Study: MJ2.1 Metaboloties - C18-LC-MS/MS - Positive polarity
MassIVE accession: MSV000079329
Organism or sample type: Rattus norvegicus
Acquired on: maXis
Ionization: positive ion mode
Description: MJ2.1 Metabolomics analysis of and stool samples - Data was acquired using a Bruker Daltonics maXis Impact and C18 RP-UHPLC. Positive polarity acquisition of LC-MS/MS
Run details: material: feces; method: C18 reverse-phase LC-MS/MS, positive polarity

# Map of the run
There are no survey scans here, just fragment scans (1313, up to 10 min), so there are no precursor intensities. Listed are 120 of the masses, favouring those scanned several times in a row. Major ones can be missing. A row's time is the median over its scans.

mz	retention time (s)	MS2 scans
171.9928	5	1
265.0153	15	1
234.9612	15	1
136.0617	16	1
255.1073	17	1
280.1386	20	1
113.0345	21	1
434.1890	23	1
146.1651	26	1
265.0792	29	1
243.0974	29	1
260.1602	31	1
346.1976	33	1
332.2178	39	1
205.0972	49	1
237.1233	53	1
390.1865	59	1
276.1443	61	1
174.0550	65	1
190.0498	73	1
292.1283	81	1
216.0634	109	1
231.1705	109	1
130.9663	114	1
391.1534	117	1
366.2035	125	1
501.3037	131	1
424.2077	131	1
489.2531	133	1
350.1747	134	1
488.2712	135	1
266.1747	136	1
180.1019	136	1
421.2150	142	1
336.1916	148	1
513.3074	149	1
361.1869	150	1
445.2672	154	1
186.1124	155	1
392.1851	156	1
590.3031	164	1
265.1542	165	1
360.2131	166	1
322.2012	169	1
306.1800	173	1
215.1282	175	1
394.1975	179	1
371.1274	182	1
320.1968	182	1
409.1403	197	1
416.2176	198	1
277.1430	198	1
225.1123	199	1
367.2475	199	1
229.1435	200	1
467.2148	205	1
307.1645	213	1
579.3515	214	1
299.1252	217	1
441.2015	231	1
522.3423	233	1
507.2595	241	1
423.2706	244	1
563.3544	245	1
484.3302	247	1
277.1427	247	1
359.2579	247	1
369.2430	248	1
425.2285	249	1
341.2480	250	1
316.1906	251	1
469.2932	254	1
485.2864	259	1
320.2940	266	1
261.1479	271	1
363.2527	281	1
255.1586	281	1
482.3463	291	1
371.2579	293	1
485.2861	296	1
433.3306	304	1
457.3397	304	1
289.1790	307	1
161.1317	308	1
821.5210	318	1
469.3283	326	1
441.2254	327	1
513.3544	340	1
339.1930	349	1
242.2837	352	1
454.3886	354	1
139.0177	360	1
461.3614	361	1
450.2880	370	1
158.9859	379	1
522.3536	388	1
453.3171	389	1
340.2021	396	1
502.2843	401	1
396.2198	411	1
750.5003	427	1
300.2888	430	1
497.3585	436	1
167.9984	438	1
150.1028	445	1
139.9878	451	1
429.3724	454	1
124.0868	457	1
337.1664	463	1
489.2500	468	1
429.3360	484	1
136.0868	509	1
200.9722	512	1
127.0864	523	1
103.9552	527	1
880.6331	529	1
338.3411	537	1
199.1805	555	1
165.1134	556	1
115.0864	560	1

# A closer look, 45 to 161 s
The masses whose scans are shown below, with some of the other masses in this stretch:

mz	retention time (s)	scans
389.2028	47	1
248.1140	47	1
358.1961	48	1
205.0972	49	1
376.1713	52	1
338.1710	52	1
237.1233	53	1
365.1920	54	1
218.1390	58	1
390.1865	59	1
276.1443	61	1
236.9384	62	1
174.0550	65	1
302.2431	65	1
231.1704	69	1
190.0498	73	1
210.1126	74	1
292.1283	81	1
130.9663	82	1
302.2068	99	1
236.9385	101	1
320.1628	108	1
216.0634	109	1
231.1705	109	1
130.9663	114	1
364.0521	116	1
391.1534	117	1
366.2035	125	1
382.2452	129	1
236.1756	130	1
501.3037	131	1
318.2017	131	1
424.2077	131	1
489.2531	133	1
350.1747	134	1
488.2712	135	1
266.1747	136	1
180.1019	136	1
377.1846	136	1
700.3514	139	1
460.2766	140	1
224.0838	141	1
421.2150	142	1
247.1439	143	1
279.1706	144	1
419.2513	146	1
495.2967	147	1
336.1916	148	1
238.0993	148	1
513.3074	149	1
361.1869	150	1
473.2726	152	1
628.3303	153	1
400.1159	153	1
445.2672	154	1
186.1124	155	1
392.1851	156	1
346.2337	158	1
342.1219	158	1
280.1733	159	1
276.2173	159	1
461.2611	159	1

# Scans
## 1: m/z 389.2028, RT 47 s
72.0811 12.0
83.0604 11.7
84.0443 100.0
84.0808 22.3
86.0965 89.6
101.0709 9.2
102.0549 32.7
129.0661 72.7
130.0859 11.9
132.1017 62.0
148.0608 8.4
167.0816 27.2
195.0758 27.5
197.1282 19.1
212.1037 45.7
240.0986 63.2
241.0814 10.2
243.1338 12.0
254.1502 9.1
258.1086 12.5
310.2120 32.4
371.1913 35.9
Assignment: Likely formula C16H28N4O7 ([M+H]+, ion C16H29N4O7+). Confidence 0.98. Likely class: Carboxylic acids and derivatives.
Structure candidates for C16H28N4O7 [M+H]+, most likely first: 34% Gln-Glu-Leu, CC(C)CC(NC(=O)C(CCC(=O)O)NC(=O)C(N)CCC(N)=O)C(=O)O; 9% Gln-Glu-Ile, CCC(C)C(NC(=O)C(CCC(=O)O)NC(=O)C(N)CCC(N)=O)C(=O)O; 8% Glu-Gln-Leu, CC(C)CC(NC(=O)C(CCC(N)=O)NC(=O)C(N)CCC(=O)O)C(=O)O; 49% other
Peak assignments: 72.0811 C4H10N+; 83.0604 C4H7N2+; 84.0443 C4H6NO+; 84.0808 C5H10N+; 86.0965 C5H12N+; 101.0709 C4H9N2O+; 102.0549 C4H8NO2+; 129.0661 C5H9N2O2+; 130.0859 C6H12NO2+; 132.1017 C6H14NO2+; 148.0608 C5H10NO4+; 167.0816 C8H11N2O2+; 195.0758 C9H11N2O3+ (loss of C7H18N2O4); 197.1282 C10H17N2O2+ (loss of C6H12N2O5); 212.1037 C9H14N3O3+ (loss of C7H15NO4); 240.0986 C10H14N3O4+ (loss of C6H15NO3); 241.0814 C10H13N2O5+ (loss of C6H16N2O2); 243.1338 C11H19N2O4+ (loss of C5H10N2O3); 254.1502 C12H20N3O3+ (loss of C4H9NO4); 258.1086 C10H16N3O5+ (loss of C6H13NO2); 371.1913 C16H27N4O6+ (loss of H2O)

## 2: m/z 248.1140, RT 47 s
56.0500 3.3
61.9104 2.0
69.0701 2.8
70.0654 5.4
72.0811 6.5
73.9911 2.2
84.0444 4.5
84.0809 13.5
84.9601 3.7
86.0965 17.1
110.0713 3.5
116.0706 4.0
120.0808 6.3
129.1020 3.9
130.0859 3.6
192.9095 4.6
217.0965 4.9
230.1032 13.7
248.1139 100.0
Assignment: Ion C11H14N5O2+; neutral C11H13N5O2, RDBE 8; structure open.
Peak assignments: 56.0500 C3H6N+ (loss of C8H8N4O2); 69.0701 C5H9+ (loss of C6H5N5O2); 70.0654 C4H8N+ (loss of C7H6N4O2); 72.0811 C4H10N+ (loss of C7H4N4O2); 84.0444 C4H6NO+ (loss of C7H8N4O); 84.0809 C5H10N+ (loss of C6H4N4O2); 110.0713 C5H8N3+ (loss of C6H6N2O2); 116.0706 C5H10NO2+ (loss of C6H4N4); 120.0808 C8H10N+ (loss of C3H4N4O2); 217.0965 C10H11N5O+•; 230.1032 C11H12N5O+ (loss of H2O); 248.1139 precursor

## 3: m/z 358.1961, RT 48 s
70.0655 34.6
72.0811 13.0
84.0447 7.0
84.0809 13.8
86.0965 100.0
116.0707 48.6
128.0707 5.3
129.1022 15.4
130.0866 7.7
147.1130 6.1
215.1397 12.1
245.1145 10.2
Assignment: Likely formula C16H27N3O6 ([M+H]+, ion C16H28N3O6+). Confidence 0.93.
Peak assignments: 70.0655 C4H8N+; 72.0811 C4H10N+; 84.0447 C4H6NO+; 84.0809 C5H10N+; 86.0965 C5H12N+; 116.0707 C5H10NO2+; 128.0707 C6H10NO2+; 129.1022 C6H13N2O+; 130.0866 C6H12NO2+; 147.1130 C6H15N2O2+; 215.1397 C10H19N2O3+ (loss of C6H9NO3)

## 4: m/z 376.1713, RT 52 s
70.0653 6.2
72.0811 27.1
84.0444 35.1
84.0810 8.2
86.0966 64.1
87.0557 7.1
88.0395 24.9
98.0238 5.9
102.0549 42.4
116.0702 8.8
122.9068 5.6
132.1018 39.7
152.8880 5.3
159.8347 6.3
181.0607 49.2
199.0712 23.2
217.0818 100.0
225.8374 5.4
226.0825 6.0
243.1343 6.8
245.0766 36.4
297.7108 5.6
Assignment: Likely formula C15H25N3O8 ([M+H]+, ion C15H26N3O8+). Confidence 0.96. Likely class: Polypeptides.
Structure candidates for C15H25N3O8 [M+H]+, most likely first: 10% Asp-Glu-Leu, CC(C)CC(NC(=O)C(CCC(=O)O)NC(=O)C(N)CC(=O)O)C(=O)O; 7% Asp-Glu-Ile, CCC(C)C(NC(=O)C(CCC(=O)O)NC(=O)C(N)CC(=O)O)C(=O)O; 4% Glu-Asp-Ile, CCC(C)C(NC(=O)C(CC(=O)O)NC(=O)C(N)CCC(=O)O)C(=O)O; 79% other
Peak assignments: 70.0653 C4H8N+; 72.0811 C4H10N+; 84.0444 C4H6NO+; 84.0810 C5H10N+; 86.0966 C5H12N+; 87.0557 C3H7N2O+; 88.0395 C3H6NO2+; 98.0238 C4H4NO2+; 102.0549 C4H8NO2+; 116.0702 C5H10NO2+; 132.1018 C6H14NO2+; 181.0607 C8H9N2O3+ (loss of C7H17NO5); 199.0712 C8H11N2O4+ (loss of C7H15NO4); 217.0818 C8H13N2O5+ (loss of C7H13NO3); 226.0825 C9H12N3O4+ (loss of C6H14O4); 243.1343 C11H19N2O4+ (loss of C4H7NO4); 245.0766 C9H13N2O6+ (loss of C6H13NO2)

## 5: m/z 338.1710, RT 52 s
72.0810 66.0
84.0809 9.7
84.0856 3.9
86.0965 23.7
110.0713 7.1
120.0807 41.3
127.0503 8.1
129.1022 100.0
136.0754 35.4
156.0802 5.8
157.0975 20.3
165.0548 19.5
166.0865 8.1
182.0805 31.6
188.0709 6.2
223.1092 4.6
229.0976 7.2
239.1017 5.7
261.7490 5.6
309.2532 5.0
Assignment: Likely formula C16H23N3O5 ([M+H]+, ion C16H24N3O5+). Confidence 0.97.
Structure candidates for C16H23N3O5 [M+H]+, most likely first: 19% Gly-Val-Tyr, CC(C)C(NC(=O)CN)C(=O)NC(Cc1ccc(O)cc1)C(=O)O; 4% Val-Gly-Tyr, CC(C)C(N)C(=O)NCC(=O)NC(Cc1ccc(O)cc1)C(=O)O; 77% other
Peak assignments: 72.0810 C4H10N+; 84.0809 C5H10N+; 86.0965 C5H12N+; 110.0713 C5H8N3+; 120.0807 C8H10N+; 127.0503 C5H7N2O2+; 129.1022 C6H13N2O+; 136.0754 C8H10NO+; 156.0802 C11H10N+ (loss of C5H14N2O5); 157.0975 C7H13N2O2+ (loss of C9H11NO3); 165.0548 C9H9O3+ (loss of C7H15N3O2); 166.0865 C9H12NO2+ (loss of C7H12N2O3); 182.0805 C9H12NO3+ (loss of C7H12N2O2); 188.0709 C11H10NO2+ (loss of C5H14N2O3); 229.0976 C13H13N2O2+; 239.1017 C11H15N2O4+ (loss of C5H9NO)

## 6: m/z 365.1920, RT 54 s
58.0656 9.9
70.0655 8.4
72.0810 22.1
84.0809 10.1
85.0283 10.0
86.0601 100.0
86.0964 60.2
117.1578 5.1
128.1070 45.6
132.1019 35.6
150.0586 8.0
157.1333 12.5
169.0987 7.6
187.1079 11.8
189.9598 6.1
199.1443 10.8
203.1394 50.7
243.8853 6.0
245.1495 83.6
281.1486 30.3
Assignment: Likely formula C15H28N2O8 ([M+H]+, ion C15H29N2O8+). Confidence 0.94. Likely class: Carboxylic acids and derivatives.
Peak assignments: 58.0656 C3H8N+; 70.0655 C4H8N+; 72.0810 C4H10N+; 84.0809 C5H10N+; 85.0283 C4H5O2+; 86.0601 C4H8NO+; 86.0964 C5H12N+; 128.1070 C7H14NO+; 132.1019 C6H14NO2+; 157.1333 C8H17N2O+; 187.1079 C8H15N2O3+ (loss of C7H14O5); 199.1443 C10H19N2O2+ (loss of C5H10O6); 203.1394 C9H19N2O3+ (loss of C6H10O5); 245.1495 C11H21N2O4+ (loss of C4H8O4); 281.1486 C14H21N2O4+

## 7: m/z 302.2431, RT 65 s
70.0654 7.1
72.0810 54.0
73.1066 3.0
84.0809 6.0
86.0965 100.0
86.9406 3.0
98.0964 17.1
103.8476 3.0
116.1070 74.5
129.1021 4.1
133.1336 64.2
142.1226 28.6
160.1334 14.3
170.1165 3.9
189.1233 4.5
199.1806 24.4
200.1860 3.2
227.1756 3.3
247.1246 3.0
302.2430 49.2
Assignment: Likely formula C15H31N3O3 ([M+H]+, ion C15H32N3O3+). Confidence 0.84. Likely class: Carboxylic acids and derivatives.
Peak assignments: 70.0654 C4H8N+; 72.0810 C4H10N+; 84.0809 C5H10N+; 86.0965 C5H12N+; 98.0964 C6H12N+; 116.1070 C6H14NO+ (loss of C9H18N2O2); 129.1021 C6H13N2O+ (loss of C9H19NO2); 133.1336 C6H17N2O+ (loss of C9H15NO2); 142.1226 C8H16NO+ (loss of C7H16N2O2); 160.1334 C8H18NO2+ (loss of C7H14N2O); 189.1233 C8H17N2O3+ (loss of C7H15N); 199.1806 C11H23N2O+ (loss of C4H9NO2); 302.2430 precursor

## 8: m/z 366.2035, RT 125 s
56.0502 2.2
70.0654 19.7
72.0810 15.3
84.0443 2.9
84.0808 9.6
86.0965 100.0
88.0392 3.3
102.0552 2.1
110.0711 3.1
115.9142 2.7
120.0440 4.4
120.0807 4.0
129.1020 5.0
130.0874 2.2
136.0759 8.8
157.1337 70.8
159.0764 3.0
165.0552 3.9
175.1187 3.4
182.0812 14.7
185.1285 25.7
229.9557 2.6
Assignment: Likely formula C18H27N3O5 ([M+H]+, ion C18H28N3O5+). Confidence 0.99. Likely class: Polypeptides.
Structure candidates for C18H27N3O5 [M+H]+, most likely first: 17% Ile-Ala-Tyr, CCC(C)C(N)C(=O)NC(C)C(=O)NC(Cc1ccc(O)cc1)C(=O)O; 10% Ala-Ile-Tyr, CCC(C)C(NC(=O)C(C)N)C(=O)NC(Cc1ccc(O)cc1)C(=O)O; 6% Leu-Ala-Tyr, CC(C)CC(N)C(=O)NC(C)C(=O)NC(Cc1ccc(O)cc1)C(=O)O; 67% other
Peak assignments: 70.0654 C4H8N+; 72.0810 C4H10N+; 84.0808 C5H10N+; 86.0965 C5H12N+; 120.0440 C7H6NO+; 120.0807 C8H10N+; 129.1020 C6H13N2O+; 136.0759 C8H10NO+; 157.1337 C8H17N2O+; 182.0812 C9H12NO3+ (loss of C9H16N2O2); 185.1285 C9H17N2O2+ (loss of C9H11NO3)

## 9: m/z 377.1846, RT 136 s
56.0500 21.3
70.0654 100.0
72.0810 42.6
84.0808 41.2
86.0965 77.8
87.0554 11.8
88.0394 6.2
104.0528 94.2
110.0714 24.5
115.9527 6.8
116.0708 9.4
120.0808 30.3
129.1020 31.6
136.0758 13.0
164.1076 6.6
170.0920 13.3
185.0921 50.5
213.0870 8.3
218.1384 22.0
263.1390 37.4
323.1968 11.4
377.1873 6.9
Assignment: Likely formula C15H28N4O5S ([M+H]+, ion C15H29N4O5S+). Confidence 0.88.
Peak assignments: 56.0500 C3H6N+; 70.0654 C4H8N+; 72.0810 C4H10N+; 84.0808 C5H10N+; 86.0965 C5H12N+; 87.0554 C3H7N2O+; 88.0394 C3H6NO2+; 104.0528 C4H10NS+; 110.0714 C5H8N3+; 116.0708 C5H10NO2+; 120.0808 C8H10N+; 129.1020 C6H13N2O+; 136.0758 C8H10NO+; 164.1076 C10H14NO+; 170.0920 C7H12N3O2+; 185.0921 C8H13N2O3+ (loss of C7H16N2O2S); 213.0870 C9H13N2O4+ (loss of C6H16N2OS); 218.1384 C10H20NO4+ (loss of C5H9N3OS); 263.1390 C14H19N2O3+; 377.1873 precursor

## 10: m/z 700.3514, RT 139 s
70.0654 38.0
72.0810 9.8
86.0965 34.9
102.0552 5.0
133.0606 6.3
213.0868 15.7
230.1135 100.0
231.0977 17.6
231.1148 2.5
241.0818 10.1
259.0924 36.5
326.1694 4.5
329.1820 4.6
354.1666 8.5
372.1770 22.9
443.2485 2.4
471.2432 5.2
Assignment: [M+H]+ of C30H49N7O12; a weak lead is CCC(C)C(NC(=O)C(CCC(=O)O)NC(=O)C(N)CCC(=O)O)C(=O)NC(C(=O)N1CCCC1C(=O)NC(CC(N)=O)C(=O)O)C(C)C or something close to it. Confidence 0.53. Likely class: Carboxylic acids and derivatives.
Peak assignments: 70.0654 C4H8N+; 72.0810 C4H10N+; 86.0965 C5H12N+; 102.0552 C4H8NO2+; 133.0606 C4H9N2O3+; 213.0868 C9H13N2O4+; 230.1135 C9H16N3O4+; 231.0977 C9H15N2O5+; 241.0818 C10H13N2O5+; 259.0924 C10H15N2O6+

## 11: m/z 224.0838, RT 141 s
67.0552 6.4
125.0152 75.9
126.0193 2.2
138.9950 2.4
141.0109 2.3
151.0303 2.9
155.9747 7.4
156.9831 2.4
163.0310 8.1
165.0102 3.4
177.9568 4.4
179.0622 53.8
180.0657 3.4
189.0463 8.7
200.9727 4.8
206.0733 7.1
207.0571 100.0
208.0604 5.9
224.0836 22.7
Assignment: The ion is C12H15ClNO+. Confidence 1.00. Likely class: Benzene and substituted derivatives.
Peak assignments: 67.0552 C5H7+ (loss of C7H8ClNO); 125.0152 C7H6Cl+ (loss of C5H9NO); 163.0310 C10H8Cl+ (loss of C2H7NO); 179.0622 C11H12Cl+ (loss of CH3NO); 189.0463 C12H10Cl+ (loss of H2O + NH3); 206.0733 C12H13ClN+ (loss of H2O); 207.0571 C12H12ClO+ (loss of NH3); 224.0836 precursor

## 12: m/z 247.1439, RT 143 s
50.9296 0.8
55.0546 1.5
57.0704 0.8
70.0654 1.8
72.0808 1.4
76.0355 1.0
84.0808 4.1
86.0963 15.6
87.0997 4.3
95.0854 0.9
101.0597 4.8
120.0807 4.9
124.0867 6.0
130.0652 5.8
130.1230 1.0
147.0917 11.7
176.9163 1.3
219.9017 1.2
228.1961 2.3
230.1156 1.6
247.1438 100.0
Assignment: The ion is C14H19N2O2+. Confidence 0.96.
Peak assignments: 55.0546 C4H7+ (loss of C10H12N2O2); 57.0704 C4H9+ (loss of C10H10N2O2); 70.0654 C4H8N+ (loss of C10H11NO2); 72.0808 C4H10N+ (loss of C10H9NO2); 84.0808 C5H10N+ (loss of C9H9NO2); 86.0963 C5H12N+ (loss of C9H7NO2); 95.0854 C7H11+ (loss of C7H8N2O2); 101.0597 C5H9O2+ (loss of C9H10N2); 120.0807 C8H10N+ (loss of C6H9NO2); 130.0652 C9H8N+ (loss of C5H11NO2); 147.0917 C9H11N2+ (loss of C5H8O2); 247.1438 precursor

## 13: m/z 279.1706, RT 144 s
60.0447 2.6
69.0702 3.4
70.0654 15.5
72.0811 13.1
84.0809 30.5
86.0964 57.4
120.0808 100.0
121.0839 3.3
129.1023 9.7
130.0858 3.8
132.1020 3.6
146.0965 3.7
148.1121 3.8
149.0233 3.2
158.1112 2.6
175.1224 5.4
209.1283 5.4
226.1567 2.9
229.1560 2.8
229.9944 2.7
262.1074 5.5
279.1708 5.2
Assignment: Formula C15H22N2O3, ion [M+H]+. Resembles H-Leu-Phe-OH (CC(C)CC(N)C(=O)NC(Cc1ccccc1)C(=O)O) but not peak for peak; possibly an isomer. Could also be H-Phe-Leu-OH (CC(C)CC(NC(=O)C(N)Cc1ccccc1)C(=O)O).
Peak assignments: 60.0447 C2H6NO+; 69.0702 C5H9+; 70.0654 C4H8N+; 72.0811 C4H10N+; 84.0809 C5H10N+ (loss of C10H13NO3); 86.0964 C5H12N+ (loss of C10H11NO3); 120.0808 C8H10N+ (loss of C7H13NO3); 129.1023 C6H13N2O+ (loss of C9H10O2); 130.0858 C6H12NO2+ (loss of C9H11NO); 132.1020 C6H14NO2+ (loss of C9H9NO); 149.0233 C8H5O3+ (loss of C7H18N2); 279.1708 precursor

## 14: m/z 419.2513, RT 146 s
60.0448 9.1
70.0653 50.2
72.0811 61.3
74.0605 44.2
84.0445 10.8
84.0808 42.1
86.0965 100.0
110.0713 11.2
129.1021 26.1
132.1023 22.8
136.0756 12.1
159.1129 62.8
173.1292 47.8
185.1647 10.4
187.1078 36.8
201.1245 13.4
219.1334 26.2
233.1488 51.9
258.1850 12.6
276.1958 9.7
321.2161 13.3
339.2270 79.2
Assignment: Best ion formula, uncertain: C18H35N4O7+. A better scan would help confirm this. Confidence 0.51.
Peak assignments: 60.0448 C2H6NO+; 70.0653 C4H8N+; 72.0811 C4H10N+; 74.0605 C3H8NO+; 84.0445 C4H6NO+; 84.0808 C5H10N+; 86.0965 C5H12N+; 110.0713 C5H8N3+; 129.1021 C6H13N2O+; 132.1023 C6H14NO2+; 136.0756 C8H10NO+; 159.1129 C7H15N2O2+; 173.1292 C8H17N2O2+; 185.1647 C10H21N2O+; 187.1078 C8H15N2O3+; 219.1334 C9H19N2O4+; 233.1488 C10H21N2O4+ (loss of C8H14N2O3); 258.1850 C17H24NO+; 276.1958 C17H26NO2+

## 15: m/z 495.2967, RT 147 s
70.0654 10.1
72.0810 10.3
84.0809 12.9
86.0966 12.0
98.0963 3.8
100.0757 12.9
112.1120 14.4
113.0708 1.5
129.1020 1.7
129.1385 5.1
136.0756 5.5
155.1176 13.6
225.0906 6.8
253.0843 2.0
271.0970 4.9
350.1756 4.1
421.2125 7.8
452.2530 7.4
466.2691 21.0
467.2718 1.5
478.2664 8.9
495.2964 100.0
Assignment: Likely formula C28H38N4O4 ([M+H]+, ion C28H39N4O4+). Confidence 0.93.
Structure candidates for C28H38N4O4 [M+H]+, most likely first: 17% O=C1CC2NCCCNCCCCN(CCCN1)C(=O)CCc1ccc(O)c(c1)Oc1ccc2cc1 (in silico); 3% O=C1CC2NCCCNCCCCN(CCCN1)C(=O)C(Cc1ccc(O)cc1)c1cc2ccc1O (in silico); 80% other
Peak assignments: 70.0654 C4H8N+; 72.0810 C4H10N+; 84.0809 C5H10N+; 86.0966 C5H12N+; 98.0963 C6H12N+; 100.0757 C5H10NO+; 112.1120 C7H14N+; 113.0708 C5H9N2O+; 129.1020 C6H13N2O+; 129.1385 C7H17N2+; 136.0756 C8H10NO+; 155.1176 C8H15N2O+; 225.0906 C15H13O2+; 350.1756 C22H24NO3+ (loss of C6H15N3O); 421.2125 C25H29N2O4+ (loss of C3H10N2); 452.2530 C26H34N3O4+ (loss of C2H5N); 466.2691 C27H36N3O4+ (loss of CH3N); 495.2964 precursor

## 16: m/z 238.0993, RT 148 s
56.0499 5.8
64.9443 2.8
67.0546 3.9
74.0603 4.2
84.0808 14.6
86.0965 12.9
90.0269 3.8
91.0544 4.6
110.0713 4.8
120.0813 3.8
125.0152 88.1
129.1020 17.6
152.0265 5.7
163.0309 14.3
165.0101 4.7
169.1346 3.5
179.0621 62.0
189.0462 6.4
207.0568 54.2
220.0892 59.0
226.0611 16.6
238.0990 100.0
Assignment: Formula C13H16ClNO, ion [M+H]+. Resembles Ketamine (CNC1(c2ccccc2Cl)CCCCC1=O) but not peak for peak; possibly an isomer. Class: Benzenoids / Benzene and substituted derivatives.
Peak assignments: 67.0546 C5H7+ (loss of C8H10ClNO); 125.0152 C7H6Cl+ (loss of C6H11NO); 152.0265 C8H7ClN+ (loss of C5H10O); 163.0309 C10H8Cl+ (loss of C3H9NO); 165.0101 C9H6ClO+ (loss of C4H11N); 179.0621 C11H12Cl+ (loss of C2H5NO); 189.0462 C12H10Cl+; 207.0568 C12H12ClO+ (loss of CH5N); 220.0892 C13H15ClN+ (loss of H2O); 238.0990 precursor

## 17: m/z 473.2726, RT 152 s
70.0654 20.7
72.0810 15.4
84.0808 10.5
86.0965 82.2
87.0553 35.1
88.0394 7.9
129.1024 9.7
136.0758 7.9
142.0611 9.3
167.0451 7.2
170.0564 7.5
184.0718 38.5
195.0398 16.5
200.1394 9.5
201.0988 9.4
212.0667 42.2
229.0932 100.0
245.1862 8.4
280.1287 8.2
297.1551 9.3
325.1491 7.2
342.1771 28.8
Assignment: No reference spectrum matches. Formula: undetermined. Fragments with one fitting formula: 142.0611 C5H8N3O2+, 136.0758 C8H10NO+, 129.1024 C6H13N2O+, 88.0394 C3H6NO2+, 87.0553 C3H7N2O+, 86.0965 C5H12N+, 84.0808 C5H10N+, 72.0810 C4H10N+, 70.0654 C4H8N+. Possible markers: 70.0654 (proline immonium).

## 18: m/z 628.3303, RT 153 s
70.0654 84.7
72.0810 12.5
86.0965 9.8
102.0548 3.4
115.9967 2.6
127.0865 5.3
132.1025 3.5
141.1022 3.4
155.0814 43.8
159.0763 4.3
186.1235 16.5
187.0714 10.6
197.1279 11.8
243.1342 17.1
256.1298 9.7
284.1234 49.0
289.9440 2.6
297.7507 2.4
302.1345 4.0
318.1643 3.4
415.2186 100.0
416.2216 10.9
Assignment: Likely formula C27H45N7O10 ([M+H]+, ion C27H46N7O10+). Confidence 0.92. Likely class: Carboxylic acids and derivatives.
Peak assignments: 70.0654 C4H8N+; 72.0810 C4H10N+; 86.0965 C5H12N+; 127.0865 C6H11N2O+; 155.0814 C7H11N2O2+; 159.0763 C6H11N2O3+; 186.1235 C8H16N3O2+; 187.0714 C7H11N2O4+; 197.1279 C10H17N2O2+; 284.1234 C12H18N3O5+; 415.2186 C18H31N4O7+

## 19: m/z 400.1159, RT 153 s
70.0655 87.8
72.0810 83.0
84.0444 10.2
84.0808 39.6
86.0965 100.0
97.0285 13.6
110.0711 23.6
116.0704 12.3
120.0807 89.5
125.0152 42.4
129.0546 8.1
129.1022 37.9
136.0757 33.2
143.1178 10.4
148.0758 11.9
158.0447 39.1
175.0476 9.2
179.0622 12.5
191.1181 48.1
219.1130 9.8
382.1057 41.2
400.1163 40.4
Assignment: Formula C17H14FN7O4 ([M+H]+), rings plus double bonds: 14. No structure assigned.
Peak assignments: 70.0655 C4H8N+; 84.0444 C4H6NO+; 84.0808 C5H10N+; 110.0711 C5H8N3+; 116.0704 C5H10NO2+; 120.0807 C8H10N+; 125.0152 C5H2FN2O+; 129.0546 C6H9O3+; 136.0757 C8H10NO+; 148.0758 C9H10NO+; 158.0447 C6H8NO4+; 179.0622 C9H8FN2O+; 382.1057 C17H13FN7O3+ (loss of H2O); 400.1163 precursor

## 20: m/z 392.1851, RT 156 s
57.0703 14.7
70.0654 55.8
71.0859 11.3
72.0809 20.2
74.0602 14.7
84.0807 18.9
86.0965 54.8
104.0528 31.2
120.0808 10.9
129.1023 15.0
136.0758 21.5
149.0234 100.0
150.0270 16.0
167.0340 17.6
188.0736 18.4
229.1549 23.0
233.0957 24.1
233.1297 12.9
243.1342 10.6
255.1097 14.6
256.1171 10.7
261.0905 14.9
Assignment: Likely formula C16H29N3O6S ([M+H]+, ion C16H30N3O6S+). Confidence 0.77.
Peak assignments: 57.0703 C4H9+; 70.0654 C4H8N+; 71.0859 C5H11+; 72.0809 C4H10N+; 74.0602 C3H8NO+; 84.0807 C5H10N+; 86.0965 C5H12N+; 104.0528 C4H10NS+; 120.0808 C8H10N+; 129.1023 C6H13N2O+; 136.0758 C8H10NO+; 149.0234 C8H5O3+; 167.0340 C8H7O4+; 188.0736 C8H14NO2S+; 229.1549 C11H21N2O3+ (loss of C5H9NO3S); 233.0957 C9H17N2O3S+ (loss of C7H13NO3); 243.1342 C11H19N2O4+ (loss of C5H11NO2S); 255.1097 C12H17NO5+•; 256.1171 C12H18NO5+ (loss of C4H12N2OS); 261.0905 C10H17N2O4S+ (loss of C6H13NO2)

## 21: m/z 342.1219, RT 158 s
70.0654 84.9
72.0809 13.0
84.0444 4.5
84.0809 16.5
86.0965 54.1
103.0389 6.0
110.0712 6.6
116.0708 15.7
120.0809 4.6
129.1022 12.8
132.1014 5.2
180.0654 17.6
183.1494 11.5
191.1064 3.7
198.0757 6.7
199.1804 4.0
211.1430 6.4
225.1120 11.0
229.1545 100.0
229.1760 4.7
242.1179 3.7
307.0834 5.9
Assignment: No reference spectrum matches. Formula: undetermined. Fragments with one fitting formula: 129.1022 C6H13N2O+, 116.0708 C5H10NO2+, 110.0712 C5H8N3+, 103.0389 C4H7O3+, 86.0965 C5H12N+, 84.0809 C5H10N+, 72.0809 C4H10N+, 70.0654 C4H8N+. Possible markers: 86.0965 (leucine or isoleucine immonium), 84.0809 (lysine or pipecolate immonium), 70.0654 (proline immonium).

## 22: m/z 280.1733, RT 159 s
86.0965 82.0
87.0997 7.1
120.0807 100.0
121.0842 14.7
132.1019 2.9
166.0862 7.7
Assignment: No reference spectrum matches. Formula: undetermined. Fragments with one fitting formula: 120.0807 C8H10N+, 86.0965 C5H12N+. Possible markers: 120.0807 (phenylalanine immonium), 86.0965 (leucine or isoleucine immonium).

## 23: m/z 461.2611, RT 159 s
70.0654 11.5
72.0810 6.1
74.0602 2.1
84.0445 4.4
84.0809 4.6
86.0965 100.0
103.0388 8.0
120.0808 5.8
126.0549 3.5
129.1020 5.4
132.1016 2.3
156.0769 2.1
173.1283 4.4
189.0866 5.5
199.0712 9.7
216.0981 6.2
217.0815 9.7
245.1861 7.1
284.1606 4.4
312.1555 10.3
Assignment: Likely formula C20H36N4O8 ([M+H]+, ion C20H37N4O8+). Confidence 0.97. Likely class: Polypeptides.
Peak assignments: 70.0654 C4H8N+; 72.0810 C4H10N+; 84.0445 C4H6NO+; 84.0809 C5H10N+; 86.0965 C5H12N+; 103.0388 C4H7O3+; 120.0808 C8H10N+; 129.1020 C6H13N2O+; 173.1283 C8H17N2O2+; 189.0866 C7H13N2O4+; 199.0712 C8H11N2O4+; 216.0981 C8H14N3O4+; 217.0815 C8H13N2O5+; 245.1861 C12H25N2O3+; 284.1606 C13H22N3O4+ (loss of C7H15NO4); 312.1555 C14H22N3O5+ (loss of C6H15NO3)

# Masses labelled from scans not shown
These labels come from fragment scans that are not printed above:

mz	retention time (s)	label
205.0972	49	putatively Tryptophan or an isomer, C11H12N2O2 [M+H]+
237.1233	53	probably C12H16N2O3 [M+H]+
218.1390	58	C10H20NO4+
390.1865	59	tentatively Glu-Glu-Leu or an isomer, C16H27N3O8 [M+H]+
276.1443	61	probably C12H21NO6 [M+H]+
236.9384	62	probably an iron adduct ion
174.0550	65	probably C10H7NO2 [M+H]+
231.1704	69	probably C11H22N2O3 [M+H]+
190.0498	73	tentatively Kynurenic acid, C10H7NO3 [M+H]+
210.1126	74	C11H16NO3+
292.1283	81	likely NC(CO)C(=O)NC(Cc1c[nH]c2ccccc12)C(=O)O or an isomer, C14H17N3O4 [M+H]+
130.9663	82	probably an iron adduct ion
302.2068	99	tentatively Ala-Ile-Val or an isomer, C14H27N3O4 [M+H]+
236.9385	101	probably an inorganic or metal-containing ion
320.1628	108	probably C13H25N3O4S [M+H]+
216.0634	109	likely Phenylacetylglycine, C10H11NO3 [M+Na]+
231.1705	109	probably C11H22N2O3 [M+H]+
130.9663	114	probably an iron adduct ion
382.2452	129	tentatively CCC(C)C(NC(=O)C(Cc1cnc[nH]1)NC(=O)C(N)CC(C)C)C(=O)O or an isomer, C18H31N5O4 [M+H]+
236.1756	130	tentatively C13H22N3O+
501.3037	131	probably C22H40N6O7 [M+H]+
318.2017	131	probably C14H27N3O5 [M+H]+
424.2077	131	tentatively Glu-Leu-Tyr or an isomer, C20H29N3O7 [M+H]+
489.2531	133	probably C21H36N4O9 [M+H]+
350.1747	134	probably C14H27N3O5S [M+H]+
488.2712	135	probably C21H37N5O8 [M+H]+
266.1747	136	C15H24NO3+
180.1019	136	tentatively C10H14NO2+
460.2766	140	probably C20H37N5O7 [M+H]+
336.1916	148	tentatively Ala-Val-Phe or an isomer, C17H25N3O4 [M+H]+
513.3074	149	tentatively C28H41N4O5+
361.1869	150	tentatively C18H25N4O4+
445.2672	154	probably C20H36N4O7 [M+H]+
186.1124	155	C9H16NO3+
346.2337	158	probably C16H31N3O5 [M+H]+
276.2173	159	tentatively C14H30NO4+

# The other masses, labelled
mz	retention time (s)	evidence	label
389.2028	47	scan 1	probably C16H28N4O7 [M+H]+
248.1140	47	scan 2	C11H14N5O2+
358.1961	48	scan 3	probably C16H27N3O6 [M+H]+
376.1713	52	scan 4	probably C15H25N3O8 [M+H]+
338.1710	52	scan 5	probably C16H23N3O5 [M+H]+
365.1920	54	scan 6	probably C15H28N2O8 [M+H]+
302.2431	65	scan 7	probably C15H31N3O3 [M+H]+
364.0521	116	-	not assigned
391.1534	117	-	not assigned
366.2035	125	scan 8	probably C18H27N3O5 [M+H]+
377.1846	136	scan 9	probably C15H28N4O5S [M+H]+
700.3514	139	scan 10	tentatively CCC(C)C(NC(=O)C(CCC(=O)O)NC(=O)C(N)CCC(=O)O)C(=O)NC(C(=O)N1CCCC1C(=O)NC(CC(N)=O)C(=O)O)C(C)C or an isomer, C30H49N7O12 [M+H]+
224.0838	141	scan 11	C12H15ClNO+
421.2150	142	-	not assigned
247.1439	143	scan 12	C14H19N2O2+
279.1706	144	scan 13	tentatively H-Leu-Phe-OH or an isomer, C15H22N2O3 [M+H]+
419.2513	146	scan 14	tentatively C18H35N4O7+
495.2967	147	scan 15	probably C28H38N4O4 [M+H]+
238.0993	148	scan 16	tentatively Ketamine or an isomer, C13H16ClNO [M+H]+
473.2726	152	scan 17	not assigned
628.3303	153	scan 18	probably C27H45N7O10 [M+H]+
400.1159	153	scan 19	probably C17H14FN7O4 [M+H]+
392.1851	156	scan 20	probably C16H29N3O6S [M+H]+
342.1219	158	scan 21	not assigned
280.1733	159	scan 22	not assigned
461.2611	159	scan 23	probably C20H36N4O8 [M+H]+